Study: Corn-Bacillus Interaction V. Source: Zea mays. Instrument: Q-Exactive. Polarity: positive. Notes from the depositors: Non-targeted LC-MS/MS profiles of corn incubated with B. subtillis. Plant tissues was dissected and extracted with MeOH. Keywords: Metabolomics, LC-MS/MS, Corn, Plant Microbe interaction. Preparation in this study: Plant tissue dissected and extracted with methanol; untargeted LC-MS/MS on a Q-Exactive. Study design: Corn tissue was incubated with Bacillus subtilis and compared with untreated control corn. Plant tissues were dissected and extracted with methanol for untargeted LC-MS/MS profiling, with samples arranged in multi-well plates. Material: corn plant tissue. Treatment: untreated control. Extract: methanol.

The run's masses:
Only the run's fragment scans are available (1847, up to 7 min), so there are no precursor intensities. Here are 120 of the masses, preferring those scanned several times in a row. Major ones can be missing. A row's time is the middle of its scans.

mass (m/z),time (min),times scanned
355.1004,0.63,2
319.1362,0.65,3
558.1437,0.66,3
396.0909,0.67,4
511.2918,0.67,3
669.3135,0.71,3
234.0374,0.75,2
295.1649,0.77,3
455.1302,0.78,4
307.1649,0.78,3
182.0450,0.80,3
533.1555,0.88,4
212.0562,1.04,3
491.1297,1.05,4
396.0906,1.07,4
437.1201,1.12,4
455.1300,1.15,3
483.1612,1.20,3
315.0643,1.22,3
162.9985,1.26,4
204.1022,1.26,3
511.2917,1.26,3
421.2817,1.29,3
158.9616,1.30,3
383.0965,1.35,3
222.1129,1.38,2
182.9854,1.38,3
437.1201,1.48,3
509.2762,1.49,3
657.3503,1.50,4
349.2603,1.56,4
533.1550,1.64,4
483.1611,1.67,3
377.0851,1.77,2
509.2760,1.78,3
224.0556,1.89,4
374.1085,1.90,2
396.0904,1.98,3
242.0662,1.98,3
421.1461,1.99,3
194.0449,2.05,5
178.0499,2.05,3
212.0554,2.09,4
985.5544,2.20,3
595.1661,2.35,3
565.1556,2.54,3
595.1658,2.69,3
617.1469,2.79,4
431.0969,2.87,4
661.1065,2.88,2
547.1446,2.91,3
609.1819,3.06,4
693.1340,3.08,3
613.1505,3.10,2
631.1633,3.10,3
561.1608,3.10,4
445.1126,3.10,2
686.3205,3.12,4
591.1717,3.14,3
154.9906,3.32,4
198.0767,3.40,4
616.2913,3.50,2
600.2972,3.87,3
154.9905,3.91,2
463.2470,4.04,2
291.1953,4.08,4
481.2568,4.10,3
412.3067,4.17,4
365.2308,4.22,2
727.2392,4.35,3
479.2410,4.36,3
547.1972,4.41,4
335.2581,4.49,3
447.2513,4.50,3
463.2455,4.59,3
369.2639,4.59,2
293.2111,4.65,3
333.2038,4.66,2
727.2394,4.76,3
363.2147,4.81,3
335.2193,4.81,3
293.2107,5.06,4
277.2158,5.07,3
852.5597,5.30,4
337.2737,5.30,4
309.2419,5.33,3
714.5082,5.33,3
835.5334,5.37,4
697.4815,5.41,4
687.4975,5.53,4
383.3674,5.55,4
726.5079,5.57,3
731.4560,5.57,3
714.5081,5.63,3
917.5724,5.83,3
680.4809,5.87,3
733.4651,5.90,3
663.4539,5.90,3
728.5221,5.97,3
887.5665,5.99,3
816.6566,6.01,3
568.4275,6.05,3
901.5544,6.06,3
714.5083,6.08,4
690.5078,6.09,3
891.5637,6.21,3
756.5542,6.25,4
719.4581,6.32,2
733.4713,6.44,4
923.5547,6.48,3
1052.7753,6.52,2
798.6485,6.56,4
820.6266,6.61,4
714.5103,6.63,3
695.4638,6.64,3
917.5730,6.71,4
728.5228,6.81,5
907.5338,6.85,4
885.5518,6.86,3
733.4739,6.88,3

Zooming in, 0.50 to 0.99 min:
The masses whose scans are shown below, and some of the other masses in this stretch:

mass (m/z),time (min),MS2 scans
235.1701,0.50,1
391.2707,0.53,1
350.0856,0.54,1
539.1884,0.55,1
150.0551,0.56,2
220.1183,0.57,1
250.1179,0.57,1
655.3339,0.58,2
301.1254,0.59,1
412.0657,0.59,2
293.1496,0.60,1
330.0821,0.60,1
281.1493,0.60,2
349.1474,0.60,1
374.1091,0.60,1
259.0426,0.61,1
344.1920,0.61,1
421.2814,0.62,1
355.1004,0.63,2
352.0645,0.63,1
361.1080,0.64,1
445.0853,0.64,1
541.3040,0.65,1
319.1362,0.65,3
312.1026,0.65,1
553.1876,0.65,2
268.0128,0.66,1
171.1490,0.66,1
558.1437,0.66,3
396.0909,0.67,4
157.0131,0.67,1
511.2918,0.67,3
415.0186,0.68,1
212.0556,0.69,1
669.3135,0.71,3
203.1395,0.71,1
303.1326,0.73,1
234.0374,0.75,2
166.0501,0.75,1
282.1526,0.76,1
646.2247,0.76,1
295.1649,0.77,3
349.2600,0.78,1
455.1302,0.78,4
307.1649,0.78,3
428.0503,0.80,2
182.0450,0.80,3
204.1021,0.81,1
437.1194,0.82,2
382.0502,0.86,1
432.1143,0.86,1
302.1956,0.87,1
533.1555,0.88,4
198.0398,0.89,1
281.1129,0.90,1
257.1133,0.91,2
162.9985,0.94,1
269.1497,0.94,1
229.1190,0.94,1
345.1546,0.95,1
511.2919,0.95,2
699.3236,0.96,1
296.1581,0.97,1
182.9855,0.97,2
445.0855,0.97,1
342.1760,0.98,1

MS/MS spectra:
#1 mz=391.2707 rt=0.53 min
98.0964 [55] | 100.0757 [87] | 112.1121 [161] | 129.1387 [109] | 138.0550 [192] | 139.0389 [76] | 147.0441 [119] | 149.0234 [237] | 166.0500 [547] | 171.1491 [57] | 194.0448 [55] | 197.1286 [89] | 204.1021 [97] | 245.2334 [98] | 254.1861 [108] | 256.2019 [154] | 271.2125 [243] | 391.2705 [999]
Tentative composition C21H35N4O3+.
Peak formulas, by exact mass: 98.0964 = C6H12N+; 100.0757 = C5H10NO+; 112.1121 = C7H14N+; 129.1387 = C7H17N2+; 138.0550 = C7H8NO2+; 139.0389 = C7H7O3+; 147.0441 = C9H7O2+; 149.0234 = C8H5O3+; 166.0500 = C8H8NO3+; 171.1491 = C9H19N2O+; 197.1286 = C10H17N2O2+; 204.1021 = C12H14NO2+; 245.2334 = C12H29N4O+; 254.1861 = C13H24N3O2+; 256.2019 = C13H26N3O2+; 271.2125 = C13H27N4O2+; 391.2705 = precursor

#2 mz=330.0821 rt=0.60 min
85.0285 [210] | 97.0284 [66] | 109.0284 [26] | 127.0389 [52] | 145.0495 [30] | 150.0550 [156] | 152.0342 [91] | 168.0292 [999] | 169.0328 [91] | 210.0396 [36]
Composition C13H16NO9+; not identified further.
Peak formulas, by exact mass: 85.0285 = C4H5O2+; 97.0284 = C5H5O2+; 127.0389 = C6H7O3+; 150.0550 = C8H8NO2+; 152.0342 = C7H6NO3+; 168.0292 = C7H6NO4+

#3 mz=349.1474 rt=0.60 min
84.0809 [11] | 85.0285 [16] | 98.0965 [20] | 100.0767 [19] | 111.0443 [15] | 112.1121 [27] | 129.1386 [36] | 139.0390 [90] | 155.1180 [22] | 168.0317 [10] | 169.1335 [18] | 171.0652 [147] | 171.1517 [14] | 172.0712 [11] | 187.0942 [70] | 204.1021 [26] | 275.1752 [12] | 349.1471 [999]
Likely formula C13H26O9 ([M+Na]+, ion C13H26NaO9+). Likely class: Organooxygen compounds. Another ion of the same compound would help confirm this.
Peak formulas, by exact mass: 85.0285 = C4H5O2+; 111.0443 = C6H7O2+; 139.0390 = C7H7O3+; 171.0652 = C8H11O4+; 187.0942 = C7H16NaO4+; 349.1471 = precursor

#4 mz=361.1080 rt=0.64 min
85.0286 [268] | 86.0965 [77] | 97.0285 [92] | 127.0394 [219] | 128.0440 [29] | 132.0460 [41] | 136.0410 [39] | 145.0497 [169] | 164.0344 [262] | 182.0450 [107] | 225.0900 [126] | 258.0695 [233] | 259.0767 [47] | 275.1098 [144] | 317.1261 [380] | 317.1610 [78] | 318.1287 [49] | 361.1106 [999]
By mass alone: 145.0497 C6H9O4+, 127.0394 C6H7O3+, 97.0285 C5H5O2+, 86.0965 C5H12N+, 85.0286 C4H5O2+. Often a marker: 86.0965 (leucine or isoleucine immonium); isomers are possible.

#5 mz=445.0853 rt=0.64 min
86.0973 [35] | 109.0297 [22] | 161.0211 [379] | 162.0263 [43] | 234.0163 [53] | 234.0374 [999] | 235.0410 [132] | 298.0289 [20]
Tentative composition C18H18N2NaO10+.
Peak formulas, by exact mass: 161.0211 = C7H6NaO3+; 234.0374 = C9H9NNaO5+

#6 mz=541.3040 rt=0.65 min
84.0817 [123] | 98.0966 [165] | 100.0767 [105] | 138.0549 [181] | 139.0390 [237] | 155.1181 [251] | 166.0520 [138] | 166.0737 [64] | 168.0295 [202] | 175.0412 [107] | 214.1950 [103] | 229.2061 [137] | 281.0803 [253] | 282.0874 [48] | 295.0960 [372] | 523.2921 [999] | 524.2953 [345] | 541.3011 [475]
Likely formula C29H40N4O6 ([M+H]+, ion C29H41N4O6+).
Peak formulas, by exact mass: 84.0817 = C5H10N+; 98.0966 = C6H12N+; 100.0767 = C5H10NO+; 138.0549 = C7H8NO2+; 139.0390 = C7H7O3+; 155.1181 = C8H15N2O+; 166.0520 = C11H6N2+•; 168.0295 = C7H6NO4+; 281.0803 = C17H13O4+; 282.0874 = C15H12N3O3+; 295.0960 = C18H15O4+; 523.2921 = C29H39N4O5+; 541.3011 = precursor

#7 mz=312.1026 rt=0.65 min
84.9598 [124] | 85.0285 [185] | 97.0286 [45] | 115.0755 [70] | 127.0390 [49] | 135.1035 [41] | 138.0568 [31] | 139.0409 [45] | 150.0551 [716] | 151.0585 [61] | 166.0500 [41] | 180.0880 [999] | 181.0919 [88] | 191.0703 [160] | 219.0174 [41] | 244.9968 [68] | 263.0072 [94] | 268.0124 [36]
By mass alone: 115.0755 C6H11O2+, 85.0285 C4H5O2+.

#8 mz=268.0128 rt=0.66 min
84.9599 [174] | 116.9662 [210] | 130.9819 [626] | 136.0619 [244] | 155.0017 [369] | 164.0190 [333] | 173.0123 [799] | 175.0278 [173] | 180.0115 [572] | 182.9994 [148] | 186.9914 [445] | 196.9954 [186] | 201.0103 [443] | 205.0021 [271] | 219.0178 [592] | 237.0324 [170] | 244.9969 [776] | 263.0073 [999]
No confident match or formula.

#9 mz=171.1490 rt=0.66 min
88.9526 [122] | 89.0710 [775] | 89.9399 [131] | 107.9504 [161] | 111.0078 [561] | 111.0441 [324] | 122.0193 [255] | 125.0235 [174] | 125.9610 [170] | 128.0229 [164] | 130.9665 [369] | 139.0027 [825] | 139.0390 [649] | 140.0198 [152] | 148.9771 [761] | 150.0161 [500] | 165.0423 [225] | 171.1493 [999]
Tentative composition C9H19N2O+. The call may need more than this one scan. Some main peaks are unassigned, so the spectrum may be mixed.

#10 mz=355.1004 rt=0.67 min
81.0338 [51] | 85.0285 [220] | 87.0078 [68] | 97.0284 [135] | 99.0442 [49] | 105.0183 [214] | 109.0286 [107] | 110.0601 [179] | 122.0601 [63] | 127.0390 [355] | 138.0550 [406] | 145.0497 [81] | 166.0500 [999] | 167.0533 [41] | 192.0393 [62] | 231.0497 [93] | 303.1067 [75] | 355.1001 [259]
Likely formula C14H20O9 ([M+Na]+, ion C14H20NaO9+). Some main peaks are unassigned, so the spectrum may be mixed.

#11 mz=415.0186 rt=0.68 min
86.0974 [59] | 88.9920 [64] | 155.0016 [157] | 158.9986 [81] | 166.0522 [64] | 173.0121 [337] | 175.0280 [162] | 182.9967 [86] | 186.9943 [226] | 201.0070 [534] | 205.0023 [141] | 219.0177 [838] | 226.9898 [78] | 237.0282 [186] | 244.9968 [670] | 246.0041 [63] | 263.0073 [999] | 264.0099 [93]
Likely metal adduct ion.

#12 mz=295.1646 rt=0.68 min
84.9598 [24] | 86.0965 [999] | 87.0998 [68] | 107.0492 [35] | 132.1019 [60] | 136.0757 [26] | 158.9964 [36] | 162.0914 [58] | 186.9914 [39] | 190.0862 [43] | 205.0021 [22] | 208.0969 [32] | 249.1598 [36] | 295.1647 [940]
Tentative composition C15H23N2O4+. Likely class: Carboxylic acids and derivatives.
Peak formulas, by exact mass: 86.0965 = C5H12N+; 132.1019 = C6H14NO2+; 162.0914 = C10H12NO+; 190.0862 = C11H12NO2+; 295.1647 = precursor
Chance of each structure for C15H22N2O4 [M+H]+: H-Leu-Tyr-OH, CC(C)CC(N)C(=O)NC(Cc1ccc(O)cc1)C(=O)O: 0.15; Ile-Tyr, CCC(C)C(N)C(=O)NC(Cc1ccc(O)cc1)C(=O)O: 0.05; not listed: 0.80

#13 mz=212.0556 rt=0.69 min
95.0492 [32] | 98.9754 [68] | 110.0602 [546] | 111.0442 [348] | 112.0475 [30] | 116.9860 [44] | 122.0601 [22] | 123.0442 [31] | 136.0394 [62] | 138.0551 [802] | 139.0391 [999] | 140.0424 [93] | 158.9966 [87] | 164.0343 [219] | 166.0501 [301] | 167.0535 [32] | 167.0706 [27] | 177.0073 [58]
[M+H]+ of C9H9NO5, probably DIMBOA, COc1ccc2c(c1)OC(O)C(=O)N2O.
Peak formulas, by exact mass: 110.0602 = C6H8NO+; 111.0442 = C6H7O2+; 136.0394 = C7H6NO2+; 138.0551 = C7H8NO2+; 139.0391 = C7H7O3+; 164.0343 = C8H6NO3+; 166.0501 = C8H8NO3+
Chance of each structure for C9H9NO5 [M+H]+: DIMBOA, COc1ccc2c(c1)OC(O)C(=O)N2O: 0.74; 2,5-dihydroxy-7-methoxy-4H-1,4-benzoxazin-3-one, COc1cc(O)c2c(c1)OC(O)C(=O)N2: 0.03; not listed: 0.23

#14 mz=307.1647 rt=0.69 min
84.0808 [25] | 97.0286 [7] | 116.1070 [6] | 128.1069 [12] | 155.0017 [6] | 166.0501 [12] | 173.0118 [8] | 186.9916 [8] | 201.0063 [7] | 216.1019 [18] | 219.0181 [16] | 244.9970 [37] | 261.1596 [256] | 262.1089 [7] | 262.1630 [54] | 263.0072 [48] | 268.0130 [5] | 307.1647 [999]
Probably not a sample metabolite as such: calcium adduct ion, CaC10H27N4O4+.

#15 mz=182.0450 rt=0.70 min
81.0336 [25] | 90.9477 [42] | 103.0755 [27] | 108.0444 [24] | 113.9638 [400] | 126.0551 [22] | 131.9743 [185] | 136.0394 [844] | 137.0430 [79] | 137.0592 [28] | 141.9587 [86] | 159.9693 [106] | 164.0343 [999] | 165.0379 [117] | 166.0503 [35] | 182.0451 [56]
Likely DIBOA, O=C1C(O)Oc2ccccc2N1O or a close isomer (C8H7NO4, [M+H]+).
Peak formulas, by exact mass: 136.0394 = C7H6NO2+; 164.0343 = C8H6NO3+; 182.0451 = precursor
Chance of each structure for C8H7NO4 [M+H]+: DIBOA, O=C1C(O)Oc2ccccc2N1O: 0.47; O=C1Nc2ccc(O)cc2OC1O: 0.04; not listed: 0.49

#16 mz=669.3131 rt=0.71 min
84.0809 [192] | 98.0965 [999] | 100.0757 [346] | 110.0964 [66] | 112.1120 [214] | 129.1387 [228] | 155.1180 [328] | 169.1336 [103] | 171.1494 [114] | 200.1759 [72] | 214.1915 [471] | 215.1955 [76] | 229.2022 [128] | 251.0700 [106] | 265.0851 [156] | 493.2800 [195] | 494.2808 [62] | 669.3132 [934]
Likely formula C34H44N4O10 ([M+H]+, ion C34H45N4O10+).
Peak formulas, by exact mass: 84.0809 = C5H10N+; 98.0965 = C6H12N+; 100.0757 = C5H10NO+; 110.0964 = C7H12N+; 112.1120 = C7H14N+; 129.1387 = C7H17N2+; 155.1180 = C8H15N2O+; 169.1336 = C9H17N2O+; 171.1494 = C9H19N2O+; 200.1759 = C10H22N3O+; 214.1915 = C11H24N3O+; 229.2022 = C11H25N4O+; 251.0700 = C16H11O3+; 669.3132 = precursor

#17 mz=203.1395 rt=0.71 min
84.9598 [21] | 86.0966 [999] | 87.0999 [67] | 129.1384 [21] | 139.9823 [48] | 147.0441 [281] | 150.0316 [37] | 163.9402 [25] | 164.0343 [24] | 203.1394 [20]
Likely formula C9H18N2O3 ([M+H]+, ion C9H19N2O3+). Likely class: Carboxylic acids and derivatives.
Peak formulas, by exact mass: 86.0966 = C5H12N+; 203.1394 = precursor
Chance of each structure for C9H18N2O3 [M+H]+: Leu-ala, CC(C)CC(N)C(=O)NC(C)C(=O)O: 0.36; Ala-Ile, CCC(C)C(NC(=O)C(C)N)C(=O)O: 0.27; Ala-Leu, CC(C)CC(NC(=O)C(C)N)C(=O)O: 0.13; not listed: 0.24

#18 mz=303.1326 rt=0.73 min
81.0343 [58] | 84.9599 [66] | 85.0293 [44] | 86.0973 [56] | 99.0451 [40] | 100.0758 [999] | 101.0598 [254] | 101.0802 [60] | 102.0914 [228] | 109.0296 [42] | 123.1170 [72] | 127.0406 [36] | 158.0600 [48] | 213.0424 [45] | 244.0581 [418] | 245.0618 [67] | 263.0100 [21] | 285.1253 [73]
Mass differences fit C3H9N to 244.0581. By mass alone: 123.1170 C9H15+, 102.0914 C5H12NO+, 101.0598 C5H9O2+, 100.0758 C5H10NO+, 81.0343 C5H5O+.

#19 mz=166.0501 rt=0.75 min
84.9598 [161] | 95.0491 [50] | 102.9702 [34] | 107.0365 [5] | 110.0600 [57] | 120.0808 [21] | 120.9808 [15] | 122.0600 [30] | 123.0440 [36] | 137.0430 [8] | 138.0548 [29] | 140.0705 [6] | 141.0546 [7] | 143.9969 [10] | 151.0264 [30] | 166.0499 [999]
Tentative composition C8H8NO3+. May be an in-source fragment.
Peak formulas, by exact mass: 95.0491 = C6H7O+; 110.0600 = C6H8NO+; 122.0600 = C7H8NO+; 123.0440 = C7H7O2+; 138.0548 = C7H8NO2+; 151.0264 = C7H5NO3+•; 166.0499 = precursor

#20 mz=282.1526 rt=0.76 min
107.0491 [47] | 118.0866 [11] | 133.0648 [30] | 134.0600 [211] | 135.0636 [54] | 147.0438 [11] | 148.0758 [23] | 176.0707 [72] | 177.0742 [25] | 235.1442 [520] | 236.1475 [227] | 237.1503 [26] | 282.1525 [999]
Tentative composition C14H21N2O4+. The selected precursor is its M+1 isotope peak.

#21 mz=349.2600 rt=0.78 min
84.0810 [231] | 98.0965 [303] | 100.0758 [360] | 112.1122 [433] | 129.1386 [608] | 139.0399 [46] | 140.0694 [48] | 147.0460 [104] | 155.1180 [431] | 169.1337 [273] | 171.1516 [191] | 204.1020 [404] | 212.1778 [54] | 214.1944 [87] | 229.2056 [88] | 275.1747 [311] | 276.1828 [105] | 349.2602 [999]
Tentative composition C19H33N4O2+.
Peak formulas, by exact mass: 84.0810 = C5H10N+; 98.0965 = C6H12N+; 100.0758 = C5H10NO+; 112.1122 = C7H14N+; 129.1386 = C7H17N2+; 155.1180 = C8H15N2O+; 169.1337 = C9H17N2O+; 204.1020 = C12H14NO2+; 275.1747 = C16H23N2O2+; 276.1828 = C16H24N2O2+•; 349.2602 = precursor
Chance of each structure for C19H32N4O2 [M+H]+: 8-(4-hydroxyphenyl)-1,5,9,13-tetrazacycloheptadecan-6-one, OC1=NCCCNCCCCNCCCNC(c2ccc(O)cc2)C1 (in silico): 0.09; 8-(3-hydroxyphenyl)-1,5,9,13-tetrazacycloheptadecan-6-one, O=C1CC(c2cccc(O)c2)NCCCNCCCCNCCCN1: 0.04; NCCCNCCCCNCCCNC(=O)C=Cc1ccc(O)cc1 (in silico): 0.03; not listed: 0.84

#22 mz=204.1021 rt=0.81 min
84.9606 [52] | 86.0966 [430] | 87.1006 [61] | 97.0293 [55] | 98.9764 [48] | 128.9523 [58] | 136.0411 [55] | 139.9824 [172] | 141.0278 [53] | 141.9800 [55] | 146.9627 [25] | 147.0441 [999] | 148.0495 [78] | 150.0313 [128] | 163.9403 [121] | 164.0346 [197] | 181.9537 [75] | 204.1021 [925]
Tentative composition C12H14NO2+. This scan alone may not settle the call.

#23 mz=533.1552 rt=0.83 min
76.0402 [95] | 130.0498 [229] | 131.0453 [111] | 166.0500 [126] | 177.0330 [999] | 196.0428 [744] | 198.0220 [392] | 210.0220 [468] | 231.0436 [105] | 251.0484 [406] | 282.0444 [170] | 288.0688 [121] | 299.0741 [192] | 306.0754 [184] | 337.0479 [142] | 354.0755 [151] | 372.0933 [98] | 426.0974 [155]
Likely formula C20H28N4O11S ([M+H]+, ion C20H29N4O11S+). Likely class: Carboxylic acids and derivatives.
Peak formulas, by exact mass: 76.0402 = C2H6NO2+; 130.0498 = C5H8NO3+; 131.0453 = C4H7N2O3+; 166.0500 = C8H8NO3+; 196.0428 = C9H10NO2S+; 198.0220 = C8H8NO3S+; 210.0220 = C9H8NO3S+; 299.0741 = C17H15O3S+; 337.0479 = C14H13N2O6S+; 354.0755 = C14H16N3O6S+; 372.0933 = C15H18NO10+; 426.0974 = C17H20N3O8S+

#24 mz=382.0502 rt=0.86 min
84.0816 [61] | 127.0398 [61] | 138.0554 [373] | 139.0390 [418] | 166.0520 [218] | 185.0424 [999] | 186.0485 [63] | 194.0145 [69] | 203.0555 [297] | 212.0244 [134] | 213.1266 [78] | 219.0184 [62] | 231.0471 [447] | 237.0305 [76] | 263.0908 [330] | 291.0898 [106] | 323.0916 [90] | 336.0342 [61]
Tentative formulas, best first: C15H13FN3O6S+ 0.20. By mass alone: 139.0390 C7H7O3+, 138.0554 C7H8NO2+, 127.0398 C6H7O3+.

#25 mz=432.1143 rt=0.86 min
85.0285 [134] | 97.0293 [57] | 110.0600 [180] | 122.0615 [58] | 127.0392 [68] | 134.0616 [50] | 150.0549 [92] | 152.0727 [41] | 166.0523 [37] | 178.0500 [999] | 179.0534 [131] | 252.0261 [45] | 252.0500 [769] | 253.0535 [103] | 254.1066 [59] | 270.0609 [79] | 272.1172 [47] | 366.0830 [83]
Likely formula C17H21NO12 ([M+H]+, ion C17H22NO12+). Likely class: Organooxygen compounds.
Peak formulas, by exact mass: 85.0285 = C4H5O2+; 97.0293 = C5H5O2+; 110.0600 = C6H8NO+; 127.0392 = C6H7O3+; 150.0549 = C8H8NO2+; 178.0500 = C9H8NO3+; 252.0500 = C11H10NO6+; 270.0609 = C11H12NO7+; 366.0830 = C16H16NO9+

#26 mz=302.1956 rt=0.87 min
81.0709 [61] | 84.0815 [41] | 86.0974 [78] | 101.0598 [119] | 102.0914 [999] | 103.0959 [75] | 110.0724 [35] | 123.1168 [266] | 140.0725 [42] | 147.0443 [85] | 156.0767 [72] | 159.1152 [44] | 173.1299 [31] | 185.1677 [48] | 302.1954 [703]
Tentative composition C15H28NO5+. This scan alone may not settle the call.
Peak formulas, by exact mass: 81.0709 = C6H9+; 84.0815 = C5H10N+; 86.0974 = C5H12N+; 101.0598 = C5H9O2+; 102.0914 = C5H12NO+; 123.1168 = C9H15+; 147.0443 = C9H7O2+; 302.1954 = precursor

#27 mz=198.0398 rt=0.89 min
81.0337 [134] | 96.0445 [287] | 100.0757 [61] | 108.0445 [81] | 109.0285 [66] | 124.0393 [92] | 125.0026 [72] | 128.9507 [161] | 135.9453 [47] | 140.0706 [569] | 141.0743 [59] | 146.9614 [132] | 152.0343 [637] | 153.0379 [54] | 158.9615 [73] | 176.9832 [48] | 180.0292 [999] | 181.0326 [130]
Likely formula C8H7NO5 ([M+H]+, ion C8H8NO5+).
Peak formulas, by exact mass: 81.0337 = C5H5O+; 96.0445 = C5H6NO+; 108.0445 = C6H6NO+; 109.0285 = C6H5O2+; 124.0393 = C6H6NO2+; 152.0343 = C7H6NO3+; 180.0292 = C8H6NO4+

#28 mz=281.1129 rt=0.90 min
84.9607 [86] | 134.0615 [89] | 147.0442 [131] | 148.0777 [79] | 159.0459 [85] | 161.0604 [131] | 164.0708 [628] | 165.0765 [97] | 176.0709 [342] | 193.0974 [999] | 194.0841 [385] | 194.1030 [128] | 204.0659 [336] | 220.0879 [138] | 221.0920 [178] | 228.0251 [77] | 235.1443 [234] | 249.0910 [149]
Tentative composition C13H17N2O5+.
Peak formulas, by exact mass: 147.0442 = C9H7O2+; 161.0604 = C10H9O2+; 164.0708 = C9H10NO2+; 176.0709 = C10H10NO2+; 193.0974 = C10H13N2O2+; 204.0659 = C11H10NO3+; 221.0920 = C11H13N2O3+

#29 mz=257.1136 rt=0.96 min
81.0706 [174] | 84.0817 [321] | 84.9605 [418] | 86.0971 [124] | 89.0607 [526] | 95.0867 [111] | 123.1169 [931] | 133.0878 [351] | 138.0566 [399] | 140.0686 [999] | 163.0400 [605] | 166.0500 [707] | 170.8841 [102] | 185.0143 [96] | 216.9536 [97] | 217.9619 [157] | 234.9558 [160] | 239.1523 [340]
Tentative composition C11H17N2O5+. This scan alone may not settle the call.
Peak formulas, by exact mass: 81.0706 = C6H9+; 84.0817 = C5H10N+; 86.0971 = C5H12N+; 89.0607 = C4H9O2+; 123.1169 = C9H15+; 133.0878 = C9H11N+•; 163.0400 = C9H7O3+; 166.0500 = C8H8NO3+

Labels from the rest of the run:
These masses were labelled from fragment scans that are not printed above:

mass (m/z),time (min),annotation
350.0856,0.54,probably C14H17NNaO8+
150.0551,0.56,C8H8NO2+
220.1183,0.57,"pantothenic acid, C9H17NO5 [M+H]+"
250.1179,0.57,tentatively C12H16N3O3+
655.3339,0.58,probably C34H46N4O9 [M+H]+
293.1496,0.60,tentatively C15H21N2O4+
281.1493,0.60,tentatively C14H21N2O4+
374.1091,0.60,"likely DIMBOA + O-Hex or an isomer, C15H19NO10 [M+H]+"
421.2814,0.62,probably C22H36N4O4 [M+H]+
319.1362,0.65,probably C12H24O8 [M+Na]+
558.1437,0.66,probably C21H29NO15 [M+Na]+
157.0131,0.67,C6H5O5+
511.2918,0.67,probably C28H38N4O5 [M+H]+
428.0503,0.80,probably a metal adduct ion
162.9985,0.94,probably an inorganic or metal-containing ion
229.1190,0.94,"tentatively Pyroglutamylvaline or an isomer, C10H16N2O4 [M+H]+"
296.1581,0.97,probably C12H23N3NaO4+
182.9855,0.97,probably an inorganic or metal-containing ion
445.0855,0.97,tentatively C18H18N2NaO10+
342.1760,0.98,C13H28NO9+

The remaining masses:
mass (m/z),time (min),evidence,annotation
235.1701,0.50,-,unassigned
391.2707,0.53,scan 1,tentatively C21H35N4O3+
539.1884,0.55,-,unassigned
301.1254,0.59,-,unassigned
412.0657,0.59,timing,probably [M+K]+ of the molecule that gives 374.1091 (likely DIMBOA + O-Hex or an isomer)
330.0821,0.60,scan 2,C13H16NO9+
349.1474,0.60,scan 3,probably C13H26O9 [M+Na]+
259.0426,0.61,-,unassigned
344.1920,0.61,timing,probably [M+NH4]+ of the molecule that gives 349.1474 (C13H26O9)
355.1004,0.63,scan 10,probably C14H20O9 [M+Na]+ (the spectrum may be mixed)
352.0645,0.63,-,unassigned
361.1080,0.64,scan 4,unassigned
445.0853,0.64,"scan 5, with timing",probably [2M+Na]+ of the molecule that gives 212.0556 (likely DIMBOA)
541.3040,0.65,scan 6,probably C29H40N4O6 [M+H]+
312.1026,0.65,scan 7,unassigned
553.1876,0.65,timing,probably [M+NH4]+ of the molecule that gives 558.1437 (C21H29NO15)
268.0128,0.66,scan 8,unassigned
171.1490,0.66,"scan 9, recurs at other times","tentatively C9H19N2O+ (the spectrum may be mixed) (perhaps background, or a peak's tail)"
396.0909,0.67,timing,probably [M+Na]+ of the molecule that gives 374.1091 (likely DIMBOA + O-Hex or an isomer)
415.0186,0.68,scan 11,probably a metal adduct ion
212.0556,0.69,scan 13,"likely DIMBOA, C9H9NO5 [M+H]+"
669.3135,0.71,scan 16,probably C34H44N4O10 [M+H]+
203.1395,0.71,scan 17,probably C9H18N2O3 [M+H]+
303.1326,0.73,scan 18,unassigned
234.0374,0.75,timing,probably [M+Na]+ of the molecule that gives 212.0556 (likely DIMBOA)
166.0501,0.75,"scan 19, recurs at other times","tentatively C8H8NO3+ (perhaps background, or a peak's tail)"
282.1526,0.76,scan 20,perhaps an isotope peak of C14H21N2O4+
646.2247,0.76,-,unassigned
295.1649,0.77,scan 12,tentatively C15H23N2O4+
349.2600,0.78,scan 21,tentatively C19H33N4O2+
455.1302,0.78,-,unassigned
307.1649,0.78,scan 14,probably a calcium adduct ion
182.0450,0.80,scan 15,"likely DIBOA or an isomer, C8H7NO4 [M+H]+"
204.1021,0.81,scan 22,tentatively C12H14NO2+
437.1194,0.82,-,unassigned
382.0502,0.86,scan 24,unassigned
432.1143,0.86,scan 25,probably C17H21NO12 [M+H]+
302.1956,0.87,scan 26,tentatively C15H28NO5+
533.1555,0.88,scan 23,probably C20H28N4O11S [M+H]+
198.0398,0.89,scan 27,probably C8H7NO5 [M+H]+
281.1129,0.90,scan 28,tentatively C13H17N2O5+
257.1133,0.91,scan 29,tentatively C11H17N2O5+
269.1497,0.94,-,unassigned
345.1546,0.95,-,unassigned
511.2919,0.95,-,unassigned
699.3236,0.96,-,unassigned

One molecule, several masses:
- At 0.60 min, 2 masses probably come from one molecule, C13H26O9: 349.1474 [M+Na]+ and 344.1920 [M+NH4]+.
- At 0.60 min, 3 masses probably come from one molecule, likely DIMBOA + O-Hex or an isomer (C15H19NO10): 374.1091 [M+H]+, 396.0909 [M+Na]+ and 412.0657 [M+K]+.
- At 0.66 min, 2 masses probably come from one molecule, C21H29NO15: 558.1437 [M+Na]+ and 553.1876 [M+NH4]+.
- At 0.69 min, 3 masses probably come from one molecule, likely DIMBOA (C9H9NO5): 212.0556 [M+H]+, 234.0374 [M+Na]+ and 445.0853 [2M+Na]+.